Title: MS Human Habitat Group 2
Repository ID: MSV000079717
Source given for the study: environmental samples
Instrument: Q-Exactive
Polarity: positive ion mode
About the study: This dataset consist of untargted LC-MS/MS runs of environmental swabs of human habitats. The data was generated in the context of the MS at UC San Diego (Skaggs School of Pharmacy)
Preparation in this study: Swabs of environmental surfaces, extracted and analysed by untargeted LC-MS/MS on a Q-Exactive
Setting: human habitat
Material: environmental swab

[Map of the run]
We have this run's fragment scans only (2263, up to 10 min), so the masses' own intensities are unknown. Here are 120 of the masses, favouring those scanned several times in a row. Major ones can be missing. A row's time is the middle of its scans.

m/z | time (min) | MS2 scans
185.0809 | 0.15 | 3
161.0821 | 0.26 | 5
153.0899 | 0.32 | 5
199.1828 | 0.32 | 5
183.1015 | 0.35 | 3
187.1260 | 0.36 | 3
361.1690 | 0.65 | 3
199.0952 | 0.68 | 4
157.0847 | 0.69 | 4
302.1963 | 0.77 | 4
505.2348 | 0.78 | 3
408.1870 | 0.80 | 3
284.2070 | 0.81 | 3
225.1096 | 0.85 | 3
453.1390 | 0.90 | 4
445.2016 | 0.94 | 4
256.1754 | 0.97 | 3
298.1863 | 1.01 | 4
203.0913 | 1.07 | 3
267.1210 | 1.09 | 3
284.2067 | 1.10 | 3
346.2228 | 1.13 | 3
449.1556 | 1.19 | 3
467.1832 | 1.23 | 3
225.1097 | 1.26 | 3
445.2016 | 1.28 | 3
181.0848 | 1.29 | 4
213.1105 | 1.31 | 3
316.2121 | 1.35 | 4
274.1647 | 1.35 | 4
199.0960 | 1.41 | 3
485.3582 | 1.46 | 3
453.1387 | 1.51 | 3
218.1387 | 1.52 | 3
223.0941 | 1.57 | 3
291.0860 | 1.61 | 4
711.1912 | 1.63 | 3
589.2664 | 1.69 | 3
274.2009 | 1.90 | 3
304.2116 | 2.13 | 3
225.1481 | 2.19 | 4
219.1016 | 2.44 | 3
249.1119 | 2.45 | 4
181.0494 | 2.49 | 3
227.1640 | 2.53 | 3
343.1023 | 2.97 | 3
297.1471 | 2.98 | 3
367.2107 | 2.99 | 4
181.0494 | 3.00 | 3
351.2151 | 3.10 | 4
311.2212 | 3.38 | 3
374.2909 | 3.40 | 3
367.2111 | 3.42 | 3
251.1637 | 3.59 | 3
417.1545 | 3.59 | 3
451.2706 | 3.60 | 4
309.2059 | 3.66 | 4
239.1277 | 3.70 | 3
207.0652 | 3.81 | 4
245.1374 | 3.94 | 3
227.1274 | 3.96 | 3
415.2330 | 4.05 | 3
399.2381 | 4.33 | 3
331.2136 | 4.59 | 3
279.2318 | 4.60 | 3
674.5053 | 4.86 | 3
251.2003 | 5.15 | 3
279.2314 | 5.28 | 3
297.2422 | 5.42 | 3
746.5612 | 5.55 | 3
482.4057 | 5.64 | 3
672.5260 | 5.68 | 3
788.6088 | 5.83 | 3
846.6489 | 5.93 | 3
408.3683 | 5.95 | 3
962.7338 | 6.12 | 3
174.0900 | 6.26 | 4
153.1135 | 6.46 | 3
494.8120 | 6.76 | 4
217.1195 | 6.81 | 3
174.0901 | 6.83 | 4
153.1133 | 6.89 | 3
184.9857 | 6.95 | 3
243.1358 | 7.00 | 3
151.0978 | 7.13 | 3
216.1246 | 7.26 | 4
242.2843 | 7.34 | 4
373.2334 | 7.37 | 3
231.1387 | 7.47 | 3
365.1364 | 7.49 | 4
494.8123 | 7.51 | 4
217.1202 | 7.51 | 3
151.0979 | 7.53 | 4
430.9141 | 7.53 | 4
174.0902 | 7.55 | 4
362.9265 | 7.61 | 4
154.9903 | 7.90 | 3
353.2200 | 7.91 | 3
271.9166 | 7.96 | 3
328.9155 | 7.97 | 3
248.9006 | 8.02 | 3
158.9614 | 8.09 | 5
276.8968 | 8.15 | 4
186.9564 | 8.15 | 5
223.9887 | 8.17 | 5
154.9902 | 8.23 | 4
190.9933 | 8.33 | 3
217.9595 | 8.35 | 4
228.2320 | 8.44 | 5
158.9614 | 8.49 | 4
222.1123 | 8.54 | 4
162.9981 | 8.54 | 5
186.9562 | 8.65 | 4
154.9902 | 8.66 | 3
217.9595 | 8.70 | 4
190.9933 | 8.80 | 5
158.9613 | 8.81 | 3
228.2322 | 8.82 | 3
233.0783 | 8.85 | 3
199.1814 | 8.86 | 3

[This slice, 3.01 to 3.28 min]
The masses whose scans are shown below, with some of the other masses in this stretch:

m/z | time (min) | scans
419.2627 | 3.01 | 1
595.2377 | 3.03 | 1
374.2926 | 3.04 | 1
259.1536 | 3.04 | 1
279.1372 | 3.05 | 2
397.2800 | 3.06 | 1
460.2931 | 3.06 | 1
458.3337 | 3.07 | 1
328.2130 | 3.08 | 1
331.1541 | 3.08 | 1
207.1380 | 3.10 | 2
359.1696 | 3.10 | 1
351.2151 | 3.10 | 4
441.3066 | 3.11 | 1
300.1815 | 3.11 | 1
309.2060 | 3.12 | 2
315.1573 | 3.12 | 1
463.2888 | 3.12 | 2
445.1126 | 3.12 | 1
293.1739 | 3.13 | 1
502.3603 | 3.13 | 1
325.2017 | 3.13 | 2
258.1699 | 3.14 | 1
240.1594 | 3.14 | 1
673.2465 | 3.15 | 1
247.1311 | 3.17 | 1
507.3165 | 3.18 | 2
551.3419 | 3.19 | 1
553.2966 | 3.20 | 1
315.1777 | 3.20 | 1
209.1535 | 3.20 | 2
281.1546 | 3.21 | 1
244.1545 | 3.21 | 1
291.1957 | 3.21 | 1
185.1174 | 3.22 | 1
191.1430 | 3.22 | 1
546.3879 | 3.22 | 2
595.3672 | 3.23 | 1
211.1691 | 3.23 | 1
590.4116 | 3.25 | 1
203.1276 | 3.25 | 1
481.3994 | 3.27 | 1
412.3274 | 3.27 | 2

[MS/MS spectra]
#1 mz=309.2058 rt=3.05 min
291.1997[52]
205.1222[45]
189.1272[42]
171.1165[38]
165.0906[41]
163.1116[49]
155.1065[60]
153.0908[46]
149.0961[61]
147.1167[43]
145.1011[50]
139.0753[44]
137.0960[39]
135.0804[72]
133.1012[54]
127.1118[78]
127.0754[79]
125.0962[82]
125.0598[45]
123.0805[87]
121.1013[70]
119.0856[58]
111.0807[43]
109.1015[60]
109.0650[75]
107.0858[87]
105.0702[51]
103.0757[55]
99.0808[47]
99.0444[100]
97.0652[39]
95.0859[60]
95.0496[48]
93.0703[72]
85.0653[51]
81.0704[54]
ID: Composition C18H29O4+; not identified further. (p = 1.00).
Peaks:
- 81.0704: C6H9+
- 85.0653: C5H9O+
- 93.0703: C7H9+
- 95.0496: C6H7O+
- 95.0859: C7H11+
- 97.0652: C6H9O+
- 99.0444: C5H7O2+
- 99.0808: C6H11O+
- 103.0757: C5H11O2+
- 105.0702: C8H9+
- 107.0858: C8H11+
- 109.0650: C7H9O+
- 109.1015: C8H13+
- 111.0807: C7H11O+
- 119.0856: C9H11+
- 121.1013: C9H13+
- 123.0805: C8H11O+
- 125.0598: C7H9O2+
- 125.0962: C8H13O+
- 127.0754: C7H11O2+
- 127.1118: C8H15O+
- 133.1012: C10H13+
- 135.0804: C9H11O+
- 137.0960: C9H13O+
- 139.0753: C8H11O2+
- 145.1011: C11H13+
- 147.1167: C11H15+
- 149.0961: C10H13O+
- 153.0908: C9H13O2+
- 155.1065: C9H15O2+
- 163.1116: C11H15O+
- 165.0906: C10H13O2+
- 189.1272: C13H17O+
- 205.1222: C13H17O2+

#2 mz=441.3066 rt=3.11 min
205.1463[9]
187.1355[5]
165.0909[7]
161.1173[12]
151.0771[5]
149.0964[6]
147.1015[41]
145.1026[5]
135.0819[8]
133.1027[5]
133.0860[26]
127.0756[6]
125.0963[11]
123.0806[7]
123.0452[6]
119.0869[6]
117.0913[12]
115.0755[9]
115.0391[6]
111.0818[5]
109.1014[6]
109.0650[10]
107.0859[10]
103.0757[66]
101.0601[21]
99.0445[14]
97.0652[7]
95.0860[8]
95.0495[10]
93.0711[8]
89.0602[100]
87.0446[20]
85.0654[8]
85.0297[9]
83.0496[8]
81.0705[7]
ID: C21H45O9+; most likely C21H44O9 as [M+H]+. No structure assigned. (p = 0.80). Class: Organooxygen compounds.
Peaks:
- 81.0705: C6H9+
- 83.0496: C5H7O+
- 85.0654: C5H9O+
- 87.0446: C4H7O2+
- 89.0602: C4H9O2+
- 95.0495: C6H7O+
- 95.0860: C7H11+
- 97.0652: C6H9O+
- 99.0445: C5H7O2+
- 101.0601: C5H9O2+
- 103.0757: C5H11O2+
- 107.0859: C8H11+
- 109.0650: C7H9O+
- 109.1014: C8H13+
- 115.0391: C5H7O3+
- 115.0755: C6H11O2+
- 117.0913: C6H13O2+
- 123.0452: C7H7O2+
- 123.0806: C8H11O+
- 125.0963: C8H13O+
- 127.0756: C7H11O2+
- 133.0860: C6H13O3+
- 147.1015: C7H15O3+
- 149.0964: C10H13O+
- 161.1173: C8H17O3+
- 165.0909: C10H13O2+

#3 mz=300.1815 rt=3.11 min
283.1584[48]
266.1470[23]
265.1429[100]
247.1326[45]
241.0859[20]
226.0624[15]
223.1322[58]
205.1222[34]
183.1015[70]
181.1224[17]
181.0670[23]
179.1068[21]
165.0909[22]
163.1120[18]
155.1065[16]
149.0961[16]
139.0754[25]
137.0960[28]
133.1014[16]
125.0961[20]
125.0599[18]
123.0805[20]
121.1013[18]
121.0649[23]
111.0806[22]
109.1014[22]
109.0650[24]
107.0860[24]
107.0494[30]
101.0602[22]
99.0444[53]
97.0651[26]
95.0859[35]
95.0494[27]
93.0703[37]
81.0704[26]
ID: C15H26NO5+; most likely C15H22O5 as [M+NH4]+. No structure assigned. (p = 0.97).
Peaks:
- 81.0704: C6H9+
- 93.0703: C7H9+
- 95.0494: C6H7O+
- 95.0859: C7H11+
- 97.0651: C6H9O+
- 99.0444: C5H7O2+
- 101.0602: C5H9O2+
- 107.0494: C7H7O+
- 107.0860: C8H11+
- 109.0650: C7H9O+
- 109.1014: C8H13+
- 111.0806: C7H11O+
- 121.0649: C8H9O+
- 121.1013: C9H13+
- 123.0805: C8H11O+
- 125.0599: C7H9O2+
- 125.0961: C8H13O+
- 133.1014: C10H13+
- 137.0960: C9H13O+
- 139.0754: C8H11O2+
- 149.0961: C10H13O+
- 155.1065: C9H15O2+
- 163.1120: C11H15O+
- 165.0909: C10H13O2+
- 179.1068: C11H15O2+
- 181.1224: C11H17O2+
- 183.1015: C10H15O3+
- 205.1222: C13H17O2+
- 247.1326: C15H19O3+ loss of 2 H2O + NH3

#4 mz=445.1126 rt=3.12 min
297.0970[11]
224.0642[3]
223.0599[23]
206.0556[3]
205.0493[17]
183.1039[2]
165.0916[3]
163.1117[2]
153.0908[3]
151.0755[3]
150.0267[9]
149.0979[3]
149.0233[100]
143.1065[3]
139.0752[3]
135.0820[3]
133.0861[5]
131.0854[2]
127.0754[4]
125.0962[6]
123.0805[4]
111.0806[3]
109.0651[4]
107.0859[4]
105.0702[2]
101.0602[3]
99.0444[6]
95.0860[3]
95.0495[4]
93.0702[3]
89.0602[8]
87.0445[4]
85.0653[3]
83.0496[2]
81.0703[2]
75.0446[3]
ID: Ion formula probably C22H21O10+. (p = 0.59).
Peaks:
- 87.0445: C4H7O2+
- 89.0602: C4H9O2+
- 95.0495: C6H7O+
- 99.0444: C5H7O2+
- 107.0859: C8H11+
- 109.0651: C7H9O+
- 125.0962: C8H13O+
- 127.0754: C7H11O2+
- 133.0861: C6H13O3+
- 149.0233: C8H5O3+
- 205.0493: C11H9O4+
- 223.0599: C11H11O5+
- 297.0970: C14H17O7+

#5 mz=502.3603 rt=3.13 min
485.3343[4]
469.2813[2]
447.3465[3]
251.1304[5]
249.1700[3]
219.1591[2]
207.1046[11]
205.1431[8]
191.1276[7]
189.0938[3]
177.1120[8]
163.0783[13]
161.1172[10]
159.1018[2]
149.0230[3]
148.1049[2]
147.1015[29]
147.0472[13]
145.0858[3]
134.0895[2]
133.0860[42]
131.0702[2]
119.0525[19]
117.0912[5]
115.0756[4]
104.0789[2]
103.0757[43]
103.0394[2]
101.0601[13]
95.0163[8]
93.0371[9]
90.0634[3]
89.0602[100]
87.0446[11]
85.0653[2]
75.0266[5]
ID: C23H52NO10+; most likely C23H48O10 as [M+NH4]+. No structure assigned. (p = 0.93). Class: Organooxygen compounds.
Peaks:
- 87.0446: C4H7O2+
- 89.0602: C4H9O2+
- 101.0601: C5H9O2+
- 103.0757: C5H11O2+
- 117.0912: C6H13O2+
- 133.0860: C6H13O3+
- 147.1015: C7H15O3+
- 161.1172: C8H17O3+
- 177.1120: C8H17O4+
- 191.1276: C9H19O4+
- 205.1431: C10H21O4+

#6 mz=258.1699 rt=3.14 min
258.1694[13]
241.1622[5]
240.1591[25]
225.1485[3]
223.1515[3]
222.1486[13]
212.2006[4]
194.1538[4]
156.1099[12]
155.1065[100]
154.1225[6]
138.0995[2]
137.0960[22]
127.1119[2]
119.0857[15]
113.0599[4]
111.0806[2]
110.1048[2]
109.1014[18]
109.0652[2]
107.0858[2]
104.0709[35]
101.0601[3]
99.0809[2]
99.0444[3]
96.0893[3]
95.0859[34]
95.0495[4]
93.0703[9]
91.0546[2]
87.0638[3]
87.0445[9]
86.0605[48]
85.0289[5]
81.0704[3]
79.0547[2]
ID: C13H24NO4+; most likely C13H23NO4 as [M+H]+. No structure assigned. (p = 0.89).
Peaks:
- 85.0289: C4H5O2+
- 86.0605: C4H8NO+
- 87.0445: C4H7O2+
- 93.0703: C7H9+
- 95.0859: C7H11+
- 104.0709: C4H10NO2+
- 109.1014: C8H13+
- 119.0857: C9H11+
- 137.0960: C9H13O+
- 154.1225: C9H16NO+
- 155.1065: C9H15O2+
- 222.1486: C13H20NO2+ loss of 2 H2O
- 240.1591: C13H22NO3+ loss of H2O
- 258.1694: precursor

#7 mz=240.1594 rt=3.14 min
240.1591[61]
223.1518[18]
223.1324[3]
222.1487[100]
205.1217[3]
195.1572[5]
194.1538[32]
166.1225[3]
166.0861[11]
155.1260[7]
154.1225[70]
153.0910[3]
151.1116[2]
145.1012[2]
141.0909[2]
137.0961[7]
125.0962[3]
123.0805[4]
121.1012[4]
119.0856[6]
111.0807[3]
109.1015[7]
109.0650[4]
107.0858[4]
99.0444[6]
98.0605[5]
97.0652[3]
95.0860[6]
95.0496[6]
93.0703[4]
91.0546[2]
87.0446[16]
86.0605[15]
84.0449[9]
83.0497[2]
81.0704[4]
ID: Appears at about the same time as scan 6, and the two masses fit one molecule, C13H23NO4, as [M+H]+ there and [M+H-H2O]+ here. That would make the ion C13H22NO3+.
Peaks:
- 81.0704: C6H9+
- 84.0449: C4H6NO+
- 86.0605: C4H8NO+
- 87.0446: C4H7O2+
- 95.0496: C6H7O+
- 95.0860: C7H11+
- 98.0605: C5H8NO+
- 99.0444: C5H7O2+
- 107.0858: C8H11+
- 109.0650: C7H9O+
- 109.1015: C8H13+
- 119.0856: C9H11+
- 137.0961: C9H13O+
- 154.1225: C9H16NO+ loss of C4H6O2
- 166.0861: C9H12NO2+ loss of C4H10O
- 194.1538: C12H20NO+ loss of CH2O2
- 222.1487: C13H20NO2+ loss of H2O
- 240.1591: precursor

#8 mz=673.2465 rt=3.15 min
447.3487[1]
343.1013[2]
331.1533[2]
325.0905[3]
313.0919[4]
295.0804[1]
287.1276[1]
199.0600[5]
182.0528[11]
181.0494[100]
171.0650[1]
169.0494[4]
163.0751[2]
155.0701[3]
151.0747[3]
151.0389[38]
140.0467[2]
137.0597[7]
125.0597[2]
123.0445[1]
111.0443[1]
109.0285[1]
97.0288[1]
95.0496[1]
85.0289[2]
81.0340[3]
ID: Composition C34H41O14+; not identified further. (p = 0.97).
Peaks:
- 137.0597: C8H9O2+
- 151.0389: C8H7O3+
- 169.0494: C8H9O4+
- 181.0494: C9H9O4+
- 199.0600: C9H11O5+

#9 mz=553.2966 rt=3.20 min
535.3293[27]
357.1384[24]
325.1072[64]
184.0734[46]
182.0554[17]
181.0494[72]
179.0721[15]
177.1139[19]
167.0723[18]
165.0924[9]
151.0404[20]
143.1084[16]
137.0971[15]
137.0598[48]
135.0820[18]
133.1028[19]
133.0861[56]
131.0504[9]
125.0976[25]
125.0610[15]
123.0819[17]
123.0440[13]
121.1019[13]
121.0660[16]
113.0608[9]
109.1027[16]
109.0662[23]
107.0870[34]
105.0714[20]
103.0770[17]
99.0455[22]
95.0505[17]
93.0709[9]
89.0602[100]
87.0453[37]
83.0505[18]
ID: Fragments with one fitting formula: 133.0861 C6H13O3+, 123.0440 C7H7O2+, 121.1019 C9H13+, 89.0602 C4H9O2+. Often a marker: 133.0861 (polyethylene glycol unit), 89.0602 (polyethylene glycol unit); isomers are possible. No formula scored well. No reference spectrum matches.

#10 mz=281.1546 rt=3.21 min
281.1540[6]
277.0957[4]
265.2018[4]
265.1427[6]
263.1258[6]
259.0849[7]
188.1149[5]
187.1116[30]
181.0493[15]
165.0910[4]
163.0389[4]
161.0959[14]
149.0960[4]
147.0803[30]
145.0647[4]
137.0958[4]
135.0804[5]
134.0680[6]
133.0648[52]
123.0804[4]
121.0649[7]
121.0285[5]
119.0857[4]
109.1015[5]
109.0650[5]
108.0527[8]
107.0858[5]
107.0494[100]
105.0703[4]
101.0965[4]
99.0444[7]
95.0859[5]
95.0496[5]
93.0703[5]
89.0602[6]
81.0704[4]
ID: Composition C19H21O2+; not identified further. (p = 0.98).
Peaks:
- 81.0704: C6H9+
- 93.0703: C7H9+
- 95.0496: C6H7O+
- 95.0859: C7H11+
- 99.0444: C5H7O2+
- 105.0703: C8H9+
- 107.0494: C7H7O+
- 107.0858: C8H11+
- 109.0650: C7H9O+
- 109.1015: C8H13+
- 121.0285: C7H5O2+
- 121.0649: C8H9O+
- 133.0648: C9H9O+
- 135.0804: C9H11O+
- 145.0647: C10H9O+
- 147.0803: C10H11O+
- 149.0960: C10H13O+
- 161.0959: C11H13O+
- 187.1116: C13H15O+ loss of C6H6O
- 281.1540: precursor

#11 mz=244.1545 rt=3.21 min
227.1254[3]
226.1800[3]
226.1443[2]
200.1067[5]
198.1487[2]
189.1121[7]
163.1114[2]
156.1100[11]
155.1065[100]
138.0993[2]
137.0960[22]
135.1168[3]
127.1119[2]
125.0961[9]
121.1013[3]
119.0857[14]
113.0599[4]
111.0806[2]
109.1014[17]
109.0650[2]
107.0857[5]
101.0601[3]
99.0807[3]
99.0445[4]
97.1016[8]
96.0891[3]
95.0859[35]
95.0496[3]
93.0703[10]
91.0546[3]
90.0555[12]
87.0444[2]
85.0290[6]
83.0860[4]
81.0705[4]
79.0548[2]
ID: Composition C12H22NO4+; not identified further. (p = 1.00).
Peaks:
- 81.0705: C6H9+
- 85.0290: C4H5O2+
- 90.0555: C3H8NO2+
- 93.0703: C7H9+
- 95.0859: C7H11+
- 97.1016: C7H13+
- 107.0857: C8H11+
- 109.1014: C8H13+
- 119.0857: C9H11+
- 125.0961: C8H13O+
- 137.0960: C9H13O+
- 155.1065: C9H15O2+ loss of C3H7NO2
- 189.1121: C9H17O4+ loss of C3H5N

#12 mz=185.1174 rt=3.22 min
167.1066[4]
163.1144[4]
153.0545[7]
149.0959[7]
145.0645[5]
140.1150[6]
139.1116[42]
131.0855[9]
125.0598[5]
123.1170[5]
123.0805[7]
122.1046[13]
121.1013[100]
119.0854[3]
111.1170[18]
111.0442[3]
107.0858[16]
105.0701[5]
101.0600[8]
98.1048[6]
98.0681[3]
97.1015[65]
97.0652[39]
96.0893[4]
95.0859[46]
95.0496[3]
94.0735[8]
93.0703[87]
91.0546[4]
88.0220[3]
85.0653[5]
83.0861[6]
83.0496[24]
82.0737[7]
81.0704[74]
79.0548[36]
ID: C10H17O3+; most likely C10H16O3 as [M+H]+. No structure assigned. (p = 0.87).
Peaks:
- 79.0548: C6H7+
- 81.0704: C6H9+
- 83.0496: C5H7O+
- 83.0861: C6H11+
- 85.0653: C5H9O+
- 91.0546: C7H7+
- 93.0703: C7H9+ loss of C3H8O3
- 95.0859: C7H11+ loss of C3H6O3
- 97.0652: C6H9O+ loss of C4H8O2
- 97.1015: C7H13+ loss of C3H4O3
- 101.0600: C5H9O2+ loss of C5H8O
- 105.0701: C8H9+
- 107.0858: C8H11+ loss of C2H6O3
- 111.1170: C8H15+ loss of C2H2O3
- 121.1013: C9H13+ loss of CH2O2 + H2O
- 123.0805: C8H11O+ loss of C2H6O2
- 123.1170: C9H15+ loss of CH2O3
- 125.0598: C7H9O2+ loss of C3H8O
- 131.0855: C10H11+ loss of 3 H2O
- 139.1116: C9H15O+ loss of CH2O2
- 149.0959: C10H13O+ loss of 2 H2O

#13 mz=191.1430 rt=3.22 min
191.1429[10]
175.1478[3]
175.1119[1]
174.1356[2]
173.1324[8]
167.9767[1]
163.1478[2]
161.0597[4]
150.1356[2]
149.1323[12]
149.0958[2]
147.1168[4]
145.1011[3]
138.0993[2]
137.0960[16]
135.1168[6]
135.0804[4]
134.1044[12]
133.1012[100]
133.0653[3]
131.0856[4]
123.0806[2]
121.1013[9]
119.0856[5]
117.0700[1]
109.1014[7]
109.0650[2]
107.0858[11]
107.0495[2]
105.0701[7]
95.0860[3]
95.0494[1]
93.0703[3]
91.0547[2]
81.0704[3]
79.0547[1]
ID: Composition C13H19O+; not identified further. (p = 1.00).
Candidates, with the chance of each:
- CC1=CC(=O)CC(C)(C)C1C=CC(C)O as [M+H-H2O]+ 4%
- 4-(2,6,6-Trimethylcyclohexa-1,3-dienyl)but-3-en-2-one, CC(=O)C=CC1=C(C)C=CCC1(C)C as [M+H]+ 4%
- CC(=O)C=CC1C(C)=CCC(O)C1(C)C as [M+H-H2O]+ 4%
- Megastigmatrienone, C=CC=CC1C(C)=CC(=O)CC1(C)C as [M+H]+ 3%
- none of these 85%
Peaks:
- 105.0701: C8H9+ loss of C5H10O
- 107.0858: C8H11+ loss of C5H8O
- 109.1014: C8H13+ loss of C5H6O
- 119.0856: C9H11+ loss of C4H8O
- 121.1013: C9H13+ loss of C4H6O
- 131.0856: C10H11+ loss of C3H8O
- 133.1012: C10H13+ loss of C3H6O
- 135.0804: C9H11O+ loss of C4H8
- 135.1168: C10H15+ loss of C3H4O
- 137.0960: C9H13O+ loss of C4H6
- 149.1323: C11H17+ loss of C2H2O
- 173.1324: C13H17+ loss of H2O
- 191.1429: precursor

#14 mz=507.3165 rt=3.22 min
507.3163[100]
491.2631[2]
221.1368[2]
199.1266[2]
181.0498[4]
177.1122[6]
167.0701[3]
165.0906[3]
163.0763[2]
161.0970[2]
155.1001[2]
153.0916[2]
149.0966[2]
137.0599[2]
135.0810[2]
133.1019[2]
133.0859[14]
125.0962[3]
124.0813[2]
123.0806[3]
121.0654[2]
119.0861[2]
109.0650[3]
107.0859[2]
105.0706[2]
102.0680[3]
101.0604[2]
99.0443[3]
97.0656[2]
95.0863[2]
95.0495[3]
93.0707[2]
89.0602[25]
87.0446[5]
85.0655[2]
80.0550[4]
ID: Comes out with scan 5, and the two masses fit one molecule, C23H48O10, as [M+NH4]+ there and [M+Na]+ here. Without that clue: Candidate ion formulas, none certain: C25H47O10+ 0.69. Top candidate: [M+H]+ of C25H46O10. Assuming C25H47O10+: assigned product ions: 181.0498 C9H9O4+, 177.1122 C8H17O4+, 167.0701 C9H11O3+, 165.0906 C10H13O2+, 163.0763 C10H11O2+, 161.0970 C11H13O+, 153.0916 C9H13O2+, 149.0966 C10H13O+, 137.0599 C8H9O2+, 135.0810 C9H11O+, 133.1019 C10H13+, 133.0859 C6H13O3+, 125.0962 C8H13O+, 123.0806 C8H11O+, 121.0654 C8H9O+, 119.0861 C9H11+, 109.0650 C7H9O+, 107.0859 C8H11+, 105.0706 C8H9+, 101.0604 C5H9O2+, 99.0443 C5H7O2+, 97.0656 C6H9O+, 95.0863 C7H11+, 95.0495 C6H7O+, 93.0707 C7H9+, 89.0602 C4H9O2+, 87.0446 C4H7O2+, 85.0655 C5H9O+. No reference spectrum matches.

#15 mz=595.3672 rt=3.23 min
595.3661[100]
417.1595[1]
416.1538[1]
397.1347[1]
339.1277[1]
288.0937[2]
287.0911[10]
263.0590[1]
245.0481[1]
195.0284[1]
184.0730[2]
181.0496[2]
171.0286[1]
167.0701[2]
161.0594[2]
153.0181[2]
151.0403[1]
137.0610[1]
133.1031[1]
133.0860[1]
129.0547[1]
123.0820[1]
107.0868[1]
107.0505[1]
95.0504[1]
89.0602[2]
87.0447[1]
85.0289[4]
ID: C27H56NaO12+; most likely C27H56O12 as [M+Na]+. No structure assigned. (p = 0.87). Class: Organooxygen compounds. Another ion of the same compound would help confirm this.
Peaks:
- 85.0289: C4H5O2+
- 87.0447: C4H7O2+
- 89.0602: C4H9O2+
- 129.0547: C6H9O3+
- 133.0860: C6H13O3+
- 151.0403: C8H7O3+
- 153.0181: C7H5O4+
- 161.0594: C10H9O2+
- 167.0701: C9H11O3+
- 171.0286: C7H7O5+
- 181.0496: C9H9O4+
- 195.0284: C9H7O5+
- 339.1277: C11H24NaO10+
- 595.3661: precursor

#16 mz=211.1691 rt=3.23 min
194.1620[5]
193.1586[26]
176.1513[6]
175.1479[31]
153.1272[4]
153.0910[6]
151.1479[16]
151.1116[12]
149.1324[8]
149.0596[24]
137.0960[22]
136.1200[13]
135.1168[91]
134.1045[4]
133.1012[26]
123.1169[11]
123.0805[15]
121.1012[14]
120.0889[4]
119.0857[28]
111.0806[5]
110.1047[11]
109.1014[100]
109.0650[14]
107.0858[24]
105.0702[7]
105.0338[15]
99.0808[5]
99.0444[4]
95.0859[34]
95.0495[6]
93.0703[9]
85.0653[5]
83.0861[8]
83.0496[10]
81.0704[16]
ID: Composition C13H23O2+; not identified further. (p = 1.00).
Peaks:
- 81.0704: C6H9+
- 83.0496: C5H7O+
- 83.0861: C6H11+
- 85.0653: C5H9O+
- 93.0703: C7H9+
- 95.0495: C6H7O+
- 95.0859: C7H11+
- 99.0808: C6H11O+
- 105.0702: C8H9+
- 107.0858: C8H11+
- 109.0650: C7H9O+
- 109.1014: C8H13+
- 111.0806: C7H11O+
- 121.1012: C9H13+ loss of C4H10O2
- 123.0805: C8H11O+ loss of C5H12O
- 123.1169: C9H15+ loss of C4H8O2
- 133.1012: C10H13+
- 135.1168: C10H15+ loss of C3H8O2
- 137.0960: C9H13O+ loss of C4H10O
- 149.1324: C11H17+ loss of C2H6O2
- 151.1116: C10H15O+ loss of C3H8O
- 151.1479: C11H19+ loss of C2H4O2
- 153.0910: C9H13O2+ loss of C4H10
- 153.1272: C10H17O+ loss of C3H6O
- 175.1479: C13H19+ loss of 2 H2O
- 193.1586: C13H21O+ loss of H2O

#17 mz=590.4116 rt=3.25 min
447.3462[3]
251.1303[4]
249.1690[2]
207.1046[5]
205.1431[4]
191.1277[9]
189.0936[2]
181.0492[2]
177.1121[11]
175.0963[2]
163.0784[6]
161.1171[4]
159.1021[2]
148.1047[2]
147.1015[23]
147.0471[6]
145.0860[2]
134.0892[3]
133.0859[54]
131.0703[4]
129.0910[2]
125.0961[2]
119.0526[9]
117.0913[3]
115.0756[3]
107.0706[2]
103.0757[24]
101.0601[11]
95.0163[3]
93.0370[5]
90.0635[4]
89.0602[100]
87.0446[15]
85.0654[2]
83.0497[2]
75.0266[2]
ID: Appears at about the same time as scan 15, and the two masses fit one molecule, C27H56O12, as [M+Na]+ there and [M+NH4]+ here. The ion is then C27H60NO12+.
Peaks:
- 87.0446: C4H7O2+
- 89.0602: C4H9O2+
- 101.0601: C5H9O2+
- 103.0757: C5H11O2+
- 133.0859: C6H13O3+
- 147.1015: C7H15O3+
- 177.1121: C8H17O4+
- 191.1277: C9H19O4+
- 205.1431: C10H21O4+

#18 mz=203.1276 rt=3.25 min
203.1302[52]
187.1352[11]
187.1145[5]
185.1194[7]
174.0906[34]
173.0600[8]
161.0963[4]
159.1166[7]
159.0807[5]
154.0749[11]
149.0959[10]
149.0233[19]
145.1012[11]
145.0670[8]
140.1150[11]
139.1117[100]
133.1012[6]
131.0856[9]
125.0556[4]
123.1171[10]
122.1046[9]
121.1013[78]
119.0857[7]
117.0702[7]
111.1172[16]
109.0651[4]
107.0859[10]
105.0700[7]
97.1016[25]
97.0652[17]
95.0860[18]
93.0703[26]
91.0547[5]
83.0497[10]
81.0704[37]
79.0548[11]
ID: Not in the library, but it fragments like 10-Methoxy-10-oxodecanoic acid (COC(=O)CCCCCCCCC(=O)O) offset by -14.0157 = -CH2. That gives C10H18O4 ([M+H]+). The scaffold is a hypothesis.
Peaks:
- 79.0548: C6H7+
- 81.0704: C6H9+
- 83.0497: C5H7O+
- 91.0547: C7H7+
- 93.0703: C7H9+
- 95.0860: C7H11+
- 97.0652: C6H9O+
- 97.1016: C7H13+
- 105.0700: C8H9+
- 107.0859: C8H11+
- 111.1172: C8H15+ loss of C2H4O4
- 117.0702: C9H9+
- 119.0857: C9H11+
- 121.1013: C9H13+
- 131.0856: C10H11+
- 139.1117: C9H15O+ loss of CH2O2 + H2O
- 149.0959: C10H13O+ loss of 3 H2O
- 203.1302: precursor

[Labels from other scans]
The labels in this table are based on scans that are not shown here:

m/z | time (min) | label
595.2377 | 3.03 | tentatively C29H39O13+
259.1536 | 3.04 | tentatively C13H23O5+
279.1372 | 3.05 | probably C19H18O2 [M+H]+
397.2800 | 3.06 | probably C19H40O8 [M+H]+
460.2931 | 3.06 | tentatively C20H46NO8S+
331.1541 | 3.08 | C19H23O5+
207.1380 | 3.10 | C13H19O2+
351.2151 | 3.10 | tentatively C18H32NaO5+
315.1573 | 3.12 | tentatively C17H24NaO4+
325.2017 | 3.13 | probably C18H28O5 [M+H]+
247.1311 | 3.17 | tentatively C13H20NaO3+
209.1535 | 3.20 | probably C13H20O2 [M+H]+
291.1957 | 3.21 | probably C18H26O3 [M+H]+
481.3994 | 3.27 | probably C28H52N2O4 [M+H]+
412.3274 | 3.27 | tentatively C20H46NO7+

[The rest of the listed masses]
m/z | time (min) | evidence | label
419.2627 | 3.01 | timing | probably [M+Na]+ of the molecule that gives 397.2800 (C19H40O8)
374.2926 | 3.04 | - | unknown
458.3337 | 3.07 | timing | probably [M+NH4]+ of the molecule that gives 441.3066 (C21H44O9)
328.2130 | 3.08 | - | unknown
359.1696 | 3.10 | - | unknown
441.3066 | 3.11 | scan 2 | probably C21H44O9 [M+H]+
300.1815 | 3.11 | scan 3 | probably C15H22O5 [M+NH4]+
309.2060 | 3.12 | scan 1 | C18H29O4+
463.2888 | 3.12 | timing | probably [M+Na]+ of the molecule that gives 441.3066 (C21H44O9)
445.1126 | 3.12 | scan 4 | tentatively C22H21O10+
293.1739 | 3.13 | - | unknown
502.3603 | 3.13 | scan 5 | probably C23H48O10 [M+NH4]+
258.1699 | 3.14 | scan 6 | probably C13H23NO4 [M+H]+
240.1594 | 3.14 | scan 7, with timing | probably [M+H-H2O]+ of the molecule that gives 258.1699 (C13H23NO4)
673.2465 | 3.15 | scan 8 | C34H41O14+
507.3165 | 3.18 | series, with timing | probably [M+Na]+ of the molecule that gives 502.3603 (C23H48O10)
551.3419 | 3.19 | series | likely a PEG-type polymer or detergent, in a series with steps of C2H4O
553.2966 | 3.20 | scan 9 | unknown
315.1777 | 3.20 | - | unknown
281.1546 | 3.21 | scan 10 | C19H21O2+
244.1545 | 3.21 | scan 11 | C12H22NO4+
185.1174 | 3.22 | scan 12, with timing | probably [M+H-H2O]+ of the molecule that gives 203.1276 (C10H18O4)
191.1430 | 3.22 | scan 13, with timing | probably [M+H-H2O]+ of the molecule that gives 209.1535 (C13H20O2)
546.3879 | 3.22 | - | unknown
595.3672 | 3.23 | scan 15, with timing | probably [M+Na]+ of the molecule that gives 590.4116 (C27H56O12)
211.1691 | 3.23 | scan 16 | C13H23O2+
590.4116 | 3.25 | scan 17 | probably C27H56O12 [M+NH4]+
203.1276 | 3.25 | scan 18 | probably C10H18O4 [M+H]+

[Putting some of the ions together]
- At 3.06 min, 2 masses probably come from one molecule, C19H40O8: 397.2800 [M+H]+ and 419.2627 [M+Na]+.
- At 3.11 min, 3 masses probably come from one molecule, C21H44O9: 441.3066 [M+H]+, 463.2888 [M+Na]+ and 458.3337 [M+NH4]+.
- At 3.13 min, 2 masses probably come from one molecule, C23H48O10: 502.3603 [M+NH4]+ and 507.3165 [M+Na]+.
- At 3.14 min, 2 masses probably come from one molecule, C13H23NO4: 258.1699 [M+H]+ and 240.1594 [M+H-H2O]+.
- At 3.20 min, 2 masses probably come from one molecule, C13H20O2: 209.1535 [M+H]+ and 191.1430 [M+H-H2O]+.
- At 3.25 min, 2 masses probably come from one molecule, C27H56O12: 590.4116 [M+NH4]+ and 595.3672 [M+Na]+.
- At 3.25 min, 2 masses probably come from one molecule, C10H18O4: 203.1276 [M+H]+ and 185.1174 [M+H-H2O]+.